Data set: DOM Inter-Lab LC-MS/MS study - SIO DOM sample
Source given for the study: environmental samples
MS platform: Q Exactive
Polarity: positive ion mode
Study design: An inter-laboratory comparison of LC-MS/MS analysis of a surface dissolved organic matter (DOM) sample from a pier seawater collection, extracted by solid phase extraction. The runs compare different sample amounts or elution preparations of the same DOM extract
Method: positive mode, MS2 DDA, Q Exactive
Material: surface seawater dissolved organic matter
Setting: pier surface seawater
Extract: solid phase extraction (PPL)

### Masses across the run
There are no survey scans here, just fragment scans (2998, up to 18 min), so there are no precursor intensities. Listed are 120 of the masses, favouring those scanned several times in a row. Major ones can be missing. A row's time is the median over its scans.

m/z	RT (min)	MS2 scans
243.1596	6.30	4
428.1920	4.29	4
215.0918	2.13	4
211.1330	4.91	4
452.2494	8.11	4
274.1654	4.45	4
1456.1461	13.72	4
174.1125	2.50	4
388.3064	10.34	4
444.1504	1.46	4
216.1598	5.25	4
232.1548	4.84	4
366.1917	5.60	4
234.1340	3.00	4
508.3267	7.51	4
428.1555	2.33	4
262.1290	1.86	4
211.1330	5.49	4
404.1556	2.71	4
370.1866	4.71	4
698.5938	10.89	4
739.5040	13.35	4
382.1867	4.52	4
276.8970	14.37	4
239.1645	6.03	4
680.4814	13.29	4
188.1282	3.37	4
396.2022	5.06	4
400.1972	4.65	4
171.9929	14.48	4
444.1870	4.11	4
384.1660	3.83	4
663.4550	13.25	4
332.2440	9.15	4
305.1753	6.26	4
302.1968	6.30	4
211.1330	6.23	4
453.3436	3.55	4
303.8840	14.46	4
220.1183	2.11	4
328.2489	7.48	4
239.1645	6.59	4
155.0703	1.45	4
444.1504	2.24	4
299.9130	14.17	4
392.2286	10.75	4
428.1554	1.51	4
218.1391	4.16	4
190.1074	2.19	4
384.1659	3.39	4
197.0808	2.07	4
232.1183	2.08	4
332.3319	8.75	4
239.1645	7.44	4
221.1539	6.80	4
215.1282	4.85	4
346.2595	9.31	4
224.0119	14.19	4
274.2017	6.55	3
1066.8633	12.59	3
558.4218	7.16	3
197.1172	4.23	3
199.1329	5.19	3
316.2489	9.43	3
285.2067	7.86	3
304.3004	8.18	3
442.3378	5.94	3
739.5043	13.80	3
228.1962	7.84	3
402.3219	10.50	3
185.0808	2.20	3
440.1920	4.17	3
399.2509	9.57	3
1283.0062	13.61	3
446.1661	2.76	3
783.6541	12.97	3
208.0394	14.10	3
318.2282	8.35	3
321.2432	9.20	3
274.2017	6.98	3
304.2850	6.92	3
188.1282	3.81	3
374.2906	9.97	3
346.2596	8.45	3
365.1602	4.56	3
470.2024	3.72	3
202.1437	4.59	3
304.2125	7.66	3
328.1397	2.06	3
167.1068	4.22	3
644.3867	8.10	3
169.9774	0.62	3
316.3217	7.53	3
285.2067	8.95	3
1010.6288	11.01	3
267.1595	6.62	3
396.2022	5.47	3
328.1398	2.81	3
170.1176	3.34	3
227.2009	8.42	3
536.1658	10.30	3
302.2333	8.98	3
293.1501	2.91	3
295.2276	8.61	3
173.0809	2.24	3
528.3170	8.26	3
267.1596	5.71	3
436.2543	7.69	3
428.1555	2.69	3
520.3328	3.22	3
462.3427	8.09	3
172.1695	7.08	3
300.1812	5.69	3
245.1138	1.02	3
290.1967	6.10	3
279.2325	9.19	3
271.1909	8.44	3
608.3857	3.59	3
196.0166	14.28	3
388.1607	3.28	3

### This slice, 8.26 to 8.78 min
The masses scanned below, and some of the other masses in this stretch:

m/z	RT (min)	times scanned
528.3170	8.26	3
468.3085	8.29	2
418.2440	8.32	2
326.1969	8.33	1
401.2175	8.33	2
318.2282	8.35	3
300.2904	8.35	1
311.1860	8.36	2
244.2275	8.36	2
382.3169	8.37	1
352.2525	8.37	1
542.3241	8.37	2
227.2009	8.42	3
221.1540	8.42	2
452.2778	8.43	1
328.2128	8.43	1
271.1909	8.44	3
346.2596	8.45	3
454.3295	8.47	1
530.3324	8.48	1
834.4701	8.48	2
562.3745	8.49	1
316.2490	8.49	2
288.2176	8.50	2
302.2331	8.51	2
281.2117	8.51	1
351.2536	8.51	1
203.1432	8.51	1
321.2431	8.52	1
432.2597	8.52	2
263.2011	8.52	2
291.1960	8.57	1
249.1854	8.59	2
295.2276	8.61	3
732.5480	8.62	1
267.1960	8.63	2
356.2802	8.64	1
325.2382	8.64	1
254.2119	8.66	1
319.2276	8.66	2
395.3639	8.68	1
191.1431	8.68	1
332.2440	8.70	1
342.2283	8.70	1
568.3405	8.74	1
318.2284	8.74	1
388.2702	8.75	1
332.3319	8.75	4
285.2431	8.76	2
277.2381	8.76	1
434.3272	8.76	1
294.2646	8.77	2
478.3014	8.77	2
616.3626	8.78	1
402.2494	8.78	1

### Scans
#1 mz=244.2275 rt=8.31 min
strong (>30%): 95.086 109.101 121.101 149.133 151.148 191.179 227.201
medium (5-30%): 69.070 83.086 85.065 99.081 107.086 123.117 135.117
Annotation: Composition C14H30NO2+; not identified further.
Assigned peaks:
69.070 C5H9+
83.086 C6H11+
85.065 C5H9O+
95.086 C7H11+
99.081 C6H11O+
107.086 C8H11+
109.101 C8H13+
123.117 C9H15+
149.133 C11H17+
151.148 C11H19+
191.179 C14H23+ loss of 2 H2O + NH3
227.201 C14H27O2+ loss of NH3

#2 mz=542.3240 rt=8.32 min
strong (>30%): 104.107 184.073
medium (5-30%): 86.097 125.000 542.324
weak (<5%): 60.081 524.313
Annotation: lysophosphatidylcholine; LPC 20:5; C28H48NO7P; [M+H]+. Double-bond position and branching are not determined.
Assigned peaks:
86.097 C5H12N+
104.107 C5H14NO+
125.000 C2H6O4P+
184.073 C5H15NO4P+
542.324 precursor

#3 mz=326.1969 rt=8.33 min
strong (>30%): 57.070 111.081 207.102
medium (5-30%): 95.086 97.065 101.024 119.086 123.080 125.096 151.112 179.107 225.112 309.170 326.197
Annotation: Best ion formula, uncertain: C17H28NO5+.
Assigned peaks:
57.070 C4H9+
95.086 C7H11+
97.065 C6H9O+
101.024 C4H5O3+
111.081 C7H11O+
119.086 C9H11+
125.096 C8H13O+
151.112 C10H15O+
179.107 C11H15O2+
207.102 C12H15O3+
225.112 C12H17O4+
309.170 C17H25O5+ loss of NH3
326.197 precursor

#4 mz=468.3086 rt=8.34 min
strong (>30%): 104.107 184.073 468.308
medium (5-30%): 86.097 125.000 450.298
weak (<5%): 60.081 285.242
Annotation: Lipid: LPC 14:0 (C22H46NO7P, [M+H]+).
Assigned peaks:
60.081 C3H10N+
86.097 C5H12N+
104.107 C5H14NO+
125.000 C2H6O4P+
184.073 C5H15NO4P+
450.298 C22H45NO6P+ loss of H2O
468.308 precursor

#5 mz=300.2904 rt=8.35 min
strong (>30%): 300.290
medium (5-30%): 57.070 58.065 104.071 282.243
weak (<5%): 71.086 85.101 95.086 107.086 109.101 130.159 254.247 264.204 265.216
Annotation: Composition C18H38NO2+; not identified further.
Structure candidates, most likely first:
laurcetium, CCCCCCCCCCCC[N+](C)(C)CC(=O)OCC as [M]+, p=0.06
carboxymethyl-dimethyl-tetradecylazanium, CCCCCCCCCCCCCC[N+](C)(C)CC(=O)O as [M+H]+, p=0.04
other, p=0.90
Assigned peaks:
57.070 C4H9+
58.065 C3H8N+
71.086 C5H11+
85.101 C6H13+
95.086 C7H11+
104.071 C4H10NO2+
107.086 C8H11+
109.101 C8H13+
130.159 C8H20N+
254.247 C16H32NO+ loss of C2H6O
300.290 precursor

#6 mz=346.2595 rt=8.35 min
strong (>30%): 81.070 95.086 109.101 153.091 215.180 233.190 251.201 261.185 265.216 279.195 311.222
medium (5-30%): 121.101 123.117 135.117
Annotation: Composition C18H36NO5+; not identified further.
Assigned peaks:
81.070 C6H9+
95.086 C7H11+
109.101 C8H13+
123.117 C9H15+
135.117 C10H15+
153.091 C9H13O2+
215.180 C16H23+
233.190 C16H25O+
251.201 C16H27O2+
261.185 C17H25O2+
265.216 C17H29O2+
279.195 C17H27O3+
311.222 C18H31O4+ loss of H2O + NH3

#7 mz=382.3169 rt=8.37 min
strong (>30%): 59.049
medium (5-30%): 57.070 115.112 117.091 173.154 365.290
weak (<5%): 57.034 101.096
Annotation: C19H44NO6+; most likely C19H40O6 as [M+NH4]+. No structure assigned. Likely class: Organooxygen compounds.
Structure candidates for C19H40O6 [M+NH4]+, most likely first:
5,8,11,14-tetramethyl-4,7,10,13,16-pentaoxaicosan-2-ol, CCCCOCC(C)OCC(C)OCC(C)OCC(C)OCC(C)O, p=0.21
CCCCOC(C)COC(C)COC(C)COC(C)COC(C)CO, p=0.10
CC(C)COC(C)COC(C)COC(C)COC(C)COC(C)CO, p=0.06
other, p=0.63
Assigned peaks:
57.070 C4H9+
59.049 C3H7O+
115.112 C7H15O+
117.091 C6H13O2+
173.154 C10H21O2+
365.290 C19H41O6+ loss of NH3

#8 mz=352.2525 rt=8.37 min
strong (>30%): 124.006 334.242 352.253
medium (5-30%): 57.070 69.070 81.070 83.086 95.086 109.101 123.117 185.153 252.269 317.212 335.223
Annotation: C17H38NO4S+; most likely C17H37NO4S as [M+H]+. No structure assigned.
Assigned peaks:
57.070 C4H9+
69.070 C5H9+
81.070 C6H9+
83.086 C6H11+
95.086 C7H11+
109.101 C8H13+
123.117 C9H15+
124.006 C2H6NO3S+
185.153 C11H21O2+
252.269 C17H34N+
334.242 C17H36NO3S+ loss of H2O
352.253 precursor

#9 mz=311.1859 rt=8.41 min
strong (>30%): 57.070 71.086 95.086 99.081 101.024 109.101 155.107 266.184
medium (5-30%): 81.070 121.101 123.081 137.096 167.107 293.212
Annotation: Best ion formula, uncertain: C17H27O5+.
Assigned peaks:
57.070 C4H9+
71.086 C5H11+
81.070 C6H9+
95.086 C7H11+
99.081 C6H11O+
101.024 C4H5O3+
109.101 C8H13+
137.096 C9H13O+
155.107 C9H15O2+
167.107 C10H15O2+

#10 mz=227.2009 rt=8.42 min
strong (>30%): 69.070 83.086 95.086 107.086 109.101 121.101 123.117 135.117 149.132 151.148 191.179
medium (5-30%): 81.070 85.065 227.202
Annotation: Composition C14H27O2+; not identified further.
Assigned peaks:
69.070 C5H9+
81.070 C6H9+
83.086 C6H11+
85.065 C5H9O+
95.086 C7H11+
107.086 C8H11+
109.101 C8H13+
123.117 C9H15+
149.132 C11H17+
151.148 C11H19+ loss of C3H8O2
191.179 C14H23+ loss of 2 H2O
227.202 precursor

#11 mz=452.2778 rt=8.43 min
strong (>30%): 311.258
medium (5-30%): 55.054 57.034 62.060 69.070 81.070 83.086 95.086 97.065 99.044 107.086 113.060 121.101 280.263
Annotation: Lipid: LPE 16:1 (C21H42NO7P, [M+H]+). The chain is known only by its carbons and double bonds.
Assigned peaks:
55.054 C4H7+
57.034 C3H5O+
62.060 C2H8NO+
69.070 C5H9+
81.070 C6H9+
83.086 C6H11+
95.086 C7H11+
97.065 C6H9O+
99.044 C5H7O2+
107.086 C8H11+
113.060 C6H9O2+
280.263 C18H34NO+
311.258 C19H35O3+

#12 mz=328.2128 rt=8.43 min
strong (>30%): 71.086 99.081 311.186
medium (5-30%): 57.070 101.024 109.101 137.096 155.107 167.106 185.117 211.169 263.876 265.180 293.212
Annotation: Composition C17H30NO5+; not identified further.
Assigned peaks:
57.070 C4H9+
71.086 C5H11+
99.081 C6H11O+
101.024 C4H5O3+
109.101 C8H13+
137.096 C9H13O+
155.107 C9H15O2+
167.106 C10H15O2+
185.117 C10H17O3+
211.169 C13H23O2+
265.180 C16H25O3+ loss of CH5NO2
311.186 C17H27O5+ loss of NH3

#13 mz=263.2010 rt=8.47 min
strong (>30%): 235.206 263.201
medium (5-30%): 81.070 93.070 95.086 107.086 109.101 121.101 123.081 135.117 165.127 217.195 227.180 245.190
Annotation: Composition C17H27O2+; not identified further.
Assigned peaks:
81.070 C6H9+
93.070 C7H9+
95.086 C7H11+
107.086 C8H11+
109.101 C8H13+
135.117 C10H15+
165.127 C11H17O+ loss of C6H10O
217.195 C16H25+ loss of CH2O2
227.180 C17H23+ loss of 2 H2O
235.206 C16H27O+ loss of CO
245.190 C17H25O+ loss of H2O
263.201 precursor

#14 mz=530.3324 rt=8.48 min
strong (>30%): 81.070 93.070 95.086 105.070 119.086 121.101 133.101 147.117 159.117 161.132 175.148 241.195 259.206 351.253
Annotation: C27H48NO9+; most likely C27H44O9 as [M+NH4]+. No structure assigned.
Assigned peaks:
81.070 C6H9+
93.070 C7H9+
95.086 C7H11+
105.070 C8H9+
119.086 C9H11+
133.101 C10H13+
147.117 C11H15+
159.117 C12H15+
161.132 C12H17+
175.148 C13H19+
241.195 C18H25+
259.206 C18H27O+
351.253 C21H35O4+

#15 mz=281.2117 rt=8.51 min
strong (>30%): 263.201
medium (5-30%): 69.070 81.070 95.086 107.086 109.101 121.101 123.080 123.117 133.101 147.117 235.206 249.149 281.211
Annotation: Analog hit: FA 18:2;O3 | [M+H-2H2O]+ | delta -12.0000 | -C. (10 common, 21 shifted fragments) Ion formula C17H29O3+. The scaffold is a hypothesis.
Assigned peaks:
69.070 C5H9+
81.070 C6H9+
95.086 C7H11+
107.086 C8H11+
109.101 C8H13+
123.117 C9H15+
133.101 C10H13+
147.117 C11H15+
235.206 C16H27O+ loss of CH2O2
263.201 C17H27O2+ loss of H2O
281.211 precursor

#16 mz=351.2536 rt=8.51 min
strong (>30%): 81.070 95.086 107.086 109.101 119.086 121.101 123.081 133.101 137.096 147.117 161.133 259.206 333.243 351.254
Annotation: Composition C21H35O4+; not identified further.
Assigned peaks:
81.070 C6H9+
95.086 C7H11+
107.086 C8H11+
109.101 C8H13+
119.086 C9H11+
133.101 C10H13+
137.096 C9H13O+
147.117 C11H15+
161.133 C12H17+
259.206 C18H27O+ loss of C3H8O3
333.243 C21H33O3+ loss of H2O
351.254 precursor

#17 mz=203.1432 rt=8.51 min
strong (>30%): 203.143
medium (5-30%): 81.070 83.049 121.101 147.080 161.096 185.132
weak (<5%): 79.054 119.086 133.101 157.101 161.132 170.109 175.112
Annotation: Composition C14H19O+; not identified further.
Assigned peaks:
79.054 C6H7+
81.070 C6H9+
83.049 C5H7O+
119.086 C9H11+ loss of C5H8O
133.101 C10H13+ loss of C4H6O
147.080 C10H11O+ loss of C4H8
157.101 C12H13+ loss of C2H6O
161.096 C11H13O+ loss of C3H6
161.132 C12H17+ loss of C2H2O
170.109 C13H14+•
175.112 C12H15O+ loss of C2H4
185.132 C14H17+ loss of H2O
203.143 precursor

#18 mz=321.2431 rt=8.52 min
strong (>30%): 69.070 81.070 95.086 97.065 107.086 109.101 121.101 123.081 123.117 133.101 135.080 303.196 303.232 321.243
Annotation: Composition C20H33O3+; not identified further.
Assigned peaks:
69.070 C5H9+
81.070 C6H9+
95.086 C7H11+
97.065 C6H9O+
107.086 C8H11+
109.101 C8H13+
123.117 C9H15+
133.101 C10H13+
135.080 C9H11O+
303.232 C20H31O2+ loss of H2O
321.243 precursor

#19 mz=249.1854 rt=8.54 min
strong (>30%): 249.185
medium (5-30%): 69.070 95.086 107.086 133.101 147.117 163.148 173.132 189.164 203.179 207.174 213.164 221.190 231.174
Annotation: Composition C16H25O2+; not identified further.
Assigned peaks:
69.070 C5H9+
95.086 C7H11+
107.086 C8H11+
133.101 C10H13+
147.117 C11H15+
163.148 C12H19+ loss of C4H6O2
173.132 C13H17+ loss of C3H8O2
189.164 C14H21+ loss of C2H4O2
203.179 C15H23+ loss of CH2O2
207.174 C14H23O+ loss of C2H2O
213.164 C16H21+ loss of 2 H2O
221.190 C15H25O+ loss of CO
231.174 C16H23O+ loss of H2O
249.185 precursor

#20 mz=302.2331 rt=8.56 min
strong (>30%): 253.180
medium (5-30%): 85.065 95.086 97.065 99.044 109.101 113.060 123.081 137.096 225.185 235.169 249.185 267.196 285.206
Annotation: Composition C16H32NO4+; not identified further.
Assigned peaks:
85.065 C5H9O+
95.086 C7H11+
97.065 C6H9O+
99.044 C5H7O2+
109.101 C8H13+
113.060 C6H9O2+
137.096 C9H13O+
225.185 C14H25O2+ loss of C2H7NO2
235.169 C15H23O2+
249.185 C16H25O2+ loss of 2 H2O + NH3
253.180 C15H25O3+
267.196 C16H27O3+ loss of H2O + NH3
285.206 C16H29O4+ loss of NH3

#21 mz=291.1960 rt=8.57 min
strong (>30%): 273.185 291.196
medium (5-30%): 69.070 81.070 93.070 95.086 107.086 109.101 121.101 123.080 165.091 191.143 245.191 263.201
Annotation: Composition C18H27O3+; not identified further.
Assigned peaks:
69.070 C5H9+
81.070 C6H9+
93.070 C7H9+
95.086 C7H11+
107.086 C8H11+
109.101 C8H13+
165.091 C10H13O2+
191.143 C13H19O+
245.191 C17H25O+ loss of CH2O2
263.201 C17H27O2+ loss of CO
273.185 C18H25O2+ loss of H2O
291.196 precursor

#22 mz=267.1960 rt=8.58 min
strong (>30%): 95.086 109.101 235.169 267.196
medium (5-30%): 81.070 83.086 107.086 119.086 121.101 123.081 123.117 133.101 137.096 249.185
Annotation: Composition C16H27O3+; not identified further.
Assigned peaks:
81.070 C6H9+
83.086 C6H11+
95.086 C7H11+
107.086 C8H11+
109.101 C8H13+
119.086 C9H11+
123.117 C9H15+
133.101 C10H13+
137.096 C9H13O+
235.169 C15H23O2+ loss of CH4O
249.185 C16H25O2+ loss of H2O
267.196 precursor

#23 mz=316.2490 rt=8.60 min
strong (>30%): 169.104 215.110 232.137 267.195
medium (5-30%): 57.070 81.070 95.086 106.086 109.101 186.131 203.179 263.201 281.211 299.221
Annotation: C17H34NO4+; most likely C17H30O4 as [M+NH4]+. No structure assigned.
Assigned peaks:
57.070 C4H9+
81.070 C6H9+
95.086 C7H11+
109.101 C8H13+
203.179 C15H23+
263.201 C17H27O2+ loss of 2 H2O + NH3
267.195 C16H27O3+
281.211 C17H29O3+ loss of H2O + NH3
299.221 C17H31O4+ loss of NH3

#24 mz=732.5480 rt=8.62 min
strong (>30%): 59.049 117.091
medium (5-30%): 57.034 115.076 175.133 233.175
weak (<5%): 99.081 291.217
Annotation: Best structure, with high confidence: PPG (12), CC(O)COC(C)COC(C)COC(C)COC(C)COC(C)COC(C)COC(C)COC(C)COC(C)COC(C)COC(C)CO (C36H74O13, [M+NH4]+).
Structure candidates for C36H74O13 [M+NH4]+, most likely first:
PPG (12), CC(O)COC(C)COC(C)COC(C)COC(C)COC(C)COC(C)COC(C)COC(C)COC(C)COC(C)COC(C)CO, p=0.95
other, p=0.05
Assigned peaks:
57.034 C3H5O+
59.049 C3H7O+
115.076 C6H11O2+
117.091 C6H13O2+
175.133 C9H19O3+
233.175 C12H25O4+

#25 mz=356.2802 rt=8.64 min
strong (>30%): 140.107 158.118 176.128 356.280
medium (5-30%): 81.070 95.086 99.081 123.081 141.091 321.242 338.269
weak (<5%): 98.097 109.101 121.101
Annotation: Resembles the [M+H-H2O]+ spectrum of 3-hydroxylauroyl homoserine (CCCCCCCCCC(O)CC(=O)NC(CCO)C(=O)O, m/z 300.2169); the precursor differs by +C4H8. (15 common, 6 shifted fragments) That gives C20H38NO4+. The scaffold is a hypothesis.
Assigned peaks:
81.070 C6H9+
95.086 C7H11+
109.101 C8H13+
140.107 C8H14NO+
141.091 C8H13O2+
158.118 C8H16NO2+
176.128 C8H18NO3+
338.269 C20H36NO3+ loss of H2O
356.280 precursor

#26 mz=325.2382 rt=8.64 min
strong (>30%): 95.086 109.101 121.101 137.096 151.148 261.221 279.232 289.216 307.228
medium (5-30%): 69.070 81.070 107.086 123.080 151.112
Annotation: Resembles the [M+H-H2O]+ spectrum of 8-hydroxy-8-(3-octyloxiran-2-yl)octanoic acid (CCCCCCCCC1OC1C(O)CCCCCCC(=O)O, m/z 297.2424); the precursor differs by +CO. 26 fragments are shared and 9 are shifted. That gives C19H33O4+. The scaffold is a hypothesis.
Assigned peaks:
69.070 C5H9+
81.070 C6H9+
95.086 C7H11+
107.086 C8H11+
109.101 C8H13+
137.096 C9H13O+
151.112 C10H15O+
151.148 C11H19+
261.221 C18H29O+ loss of CH2O2 + H2O
279.232 C18H31O2+ loss of CH2O2
289.216 C19H29O2+ loss of 2 H2O
307.228 C19H31O3+ loss of H2O

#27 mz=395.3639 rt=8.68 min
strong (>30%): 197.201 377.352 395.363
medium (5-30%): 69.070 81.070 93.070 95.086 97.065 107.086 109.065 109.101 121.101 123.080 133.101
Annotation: Best ion formula, uncertain: C24H47N2O2+.
Assigned peaks:
69.070 C5H9+
81.070 C6H9+
93.070 C7H9+
95.086 C7H11+
97.065 C6H9O+
107.086 C8H11+
109.065 C7H9O+
109.101 C8H13+
133.101 C10H13+
197.201 C12H25N2+
377.352 C24H45N2O+ loss of H2O
395.363 precursor

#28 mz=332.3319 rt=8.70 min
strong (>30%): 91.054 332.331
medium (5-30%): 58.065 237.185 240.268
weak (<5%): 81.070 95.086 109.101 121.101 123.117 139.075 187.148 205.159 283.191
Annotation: [M]+ of C23H42N: Benzyl-dimethyl-tetradecylammonium, CCCCCCCCCCCCCC[N+](C)(C)Cc1ccccc1, or an isomer much like it.
Assigned peaks:
58.065 C3H8N+
91.054 C7H7+
240.268 C16H34N+ loss of C7H8
332.331 precursor

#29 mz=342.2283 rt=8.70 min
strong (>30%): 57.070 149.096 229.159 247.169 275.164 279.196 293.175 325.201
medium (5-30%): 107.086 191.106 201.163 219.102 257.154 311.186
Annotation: C18H32NO5+; most likely C18H28O5 as [M+NH4]+. No structure assigned.
Assigned peaks:
57.070 C4H9+
107.086 C8H11+
149.096 C10H13O+
201.163 C15H21+
229.159 C16H21O+
247.169 C16H23O2+
257.154 C17H21O2+
275.164 C17H23O3+
279.196 C17H27O3+ loss of CH5NO2
293.175 C17H25O4+
311.186 C17H27O5+ loss of CH5N
325.201 C18H29O5+ loss of NH3

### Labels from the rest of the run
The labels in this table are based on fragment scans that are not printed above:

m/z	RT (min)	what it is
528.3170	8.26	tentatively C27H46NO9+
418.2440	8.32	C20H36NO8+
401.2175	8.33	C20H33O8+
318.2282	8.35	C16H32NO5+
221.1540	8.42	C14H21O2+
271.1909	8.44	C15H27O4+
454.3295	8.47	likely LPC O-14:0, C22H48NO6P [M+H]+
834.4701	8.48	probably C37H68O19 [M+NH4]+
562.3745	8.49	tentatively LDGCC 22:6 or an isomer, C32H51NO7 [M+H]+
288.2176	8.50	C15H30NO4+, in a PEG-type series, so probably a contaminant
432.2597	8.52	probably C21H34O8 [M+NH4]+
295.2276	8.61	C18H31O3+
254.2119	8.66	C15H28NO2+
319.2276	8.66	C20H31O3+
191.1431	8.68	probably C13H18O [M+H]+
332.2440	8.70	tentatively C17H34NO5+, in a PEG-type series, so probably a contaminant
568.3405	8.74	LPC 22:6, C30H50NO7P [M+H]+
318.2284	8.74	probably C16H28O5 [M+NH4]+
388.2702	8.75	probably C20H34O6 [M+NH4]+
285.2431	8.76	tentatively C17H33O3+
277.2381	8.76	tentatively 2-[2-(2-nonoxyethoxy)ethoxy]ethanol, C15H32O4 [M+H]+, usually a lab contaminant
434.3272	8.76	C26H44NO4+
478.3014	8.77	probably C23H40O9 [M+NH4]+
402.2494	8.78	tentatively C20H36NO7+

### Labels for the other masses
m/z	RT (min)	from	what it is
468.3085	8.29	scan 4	LPC 14:0, C22H46NO7P [M+H]+
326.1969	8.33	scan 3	tentatively C17H28NO5+
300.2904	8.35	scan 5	C18H38NO2+
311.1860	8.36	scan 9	tentatively C17H27O5+
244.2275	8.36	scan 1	C14H30NO2+
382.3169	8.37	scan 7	probably C19H40O6 [M+NH4]+
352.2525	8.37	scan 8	probably C17H37NO4S [M+H]+
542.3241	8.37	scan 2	LPC 20:5, C28H48NO7P [M+H]+
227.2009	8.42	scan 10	C14H27O2+
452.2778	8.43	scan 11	LPE 16:1, C21H42NO7P [M+H]+
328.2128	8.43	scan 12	C17H30NO5+
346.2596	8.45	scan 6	C18H36NO5+
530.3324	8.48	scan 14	probably C27H44O9 [M+NH4]+
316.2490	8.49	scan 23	probably C17H30O4 [M+NH4]+
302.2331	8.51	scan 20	C16H32NO4+
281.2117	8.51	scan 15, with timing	probably [M+H-H2O]+ of the molecule that gives 316.2490 (C17H30O4)
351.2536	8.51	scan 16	C21H35O4+
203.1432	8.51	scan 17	C14H19O+
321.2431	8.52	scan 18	C20H33O3+
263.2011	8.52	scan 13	C17H27O2+
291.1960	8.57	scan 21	C18H27O3+
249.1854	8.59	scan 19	C16H25O2+
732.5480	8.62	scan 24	PPG (12), C36H74O13 [M+NH4]+, usually a lab contaminant
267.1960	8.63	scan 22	C16H27O3+
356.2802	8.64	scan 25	C20H38NO4+
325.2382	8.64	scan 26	C19H33O4+
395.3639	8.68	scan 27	tentatively C24H47N2O2+
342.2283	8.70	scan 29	probably C18H28O5 [M+NH4]+
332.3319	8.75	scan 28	Benzyl-dimethyl-tetradecylammonium or an isomer, C23H42N [M]+, usually a lab contaminant
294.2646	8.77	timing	probably [M+NH4]+ of the molecule that gives 277.2381 (tentatively 2-[2-(2-nonoxyethoxy)ethoxy]ethanol), usually a lab contaminant
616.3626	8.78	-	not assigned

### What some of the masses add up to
- At 8.49 min, 2 masses probably come from one molecule, C17H30O4: 316.2490 [M+NH4]+ and 281.2117 [M+H-H2O]+.
- At 8.76 min, 2 masses probably come from one molecule, tentatively 2-[2-(2-nonoxyethoxy)ethoxy]ethanol (C15H32O4), usually a lab contaminant: 277.2381 [M+H]+ and 294.2646 [M+NH4]+.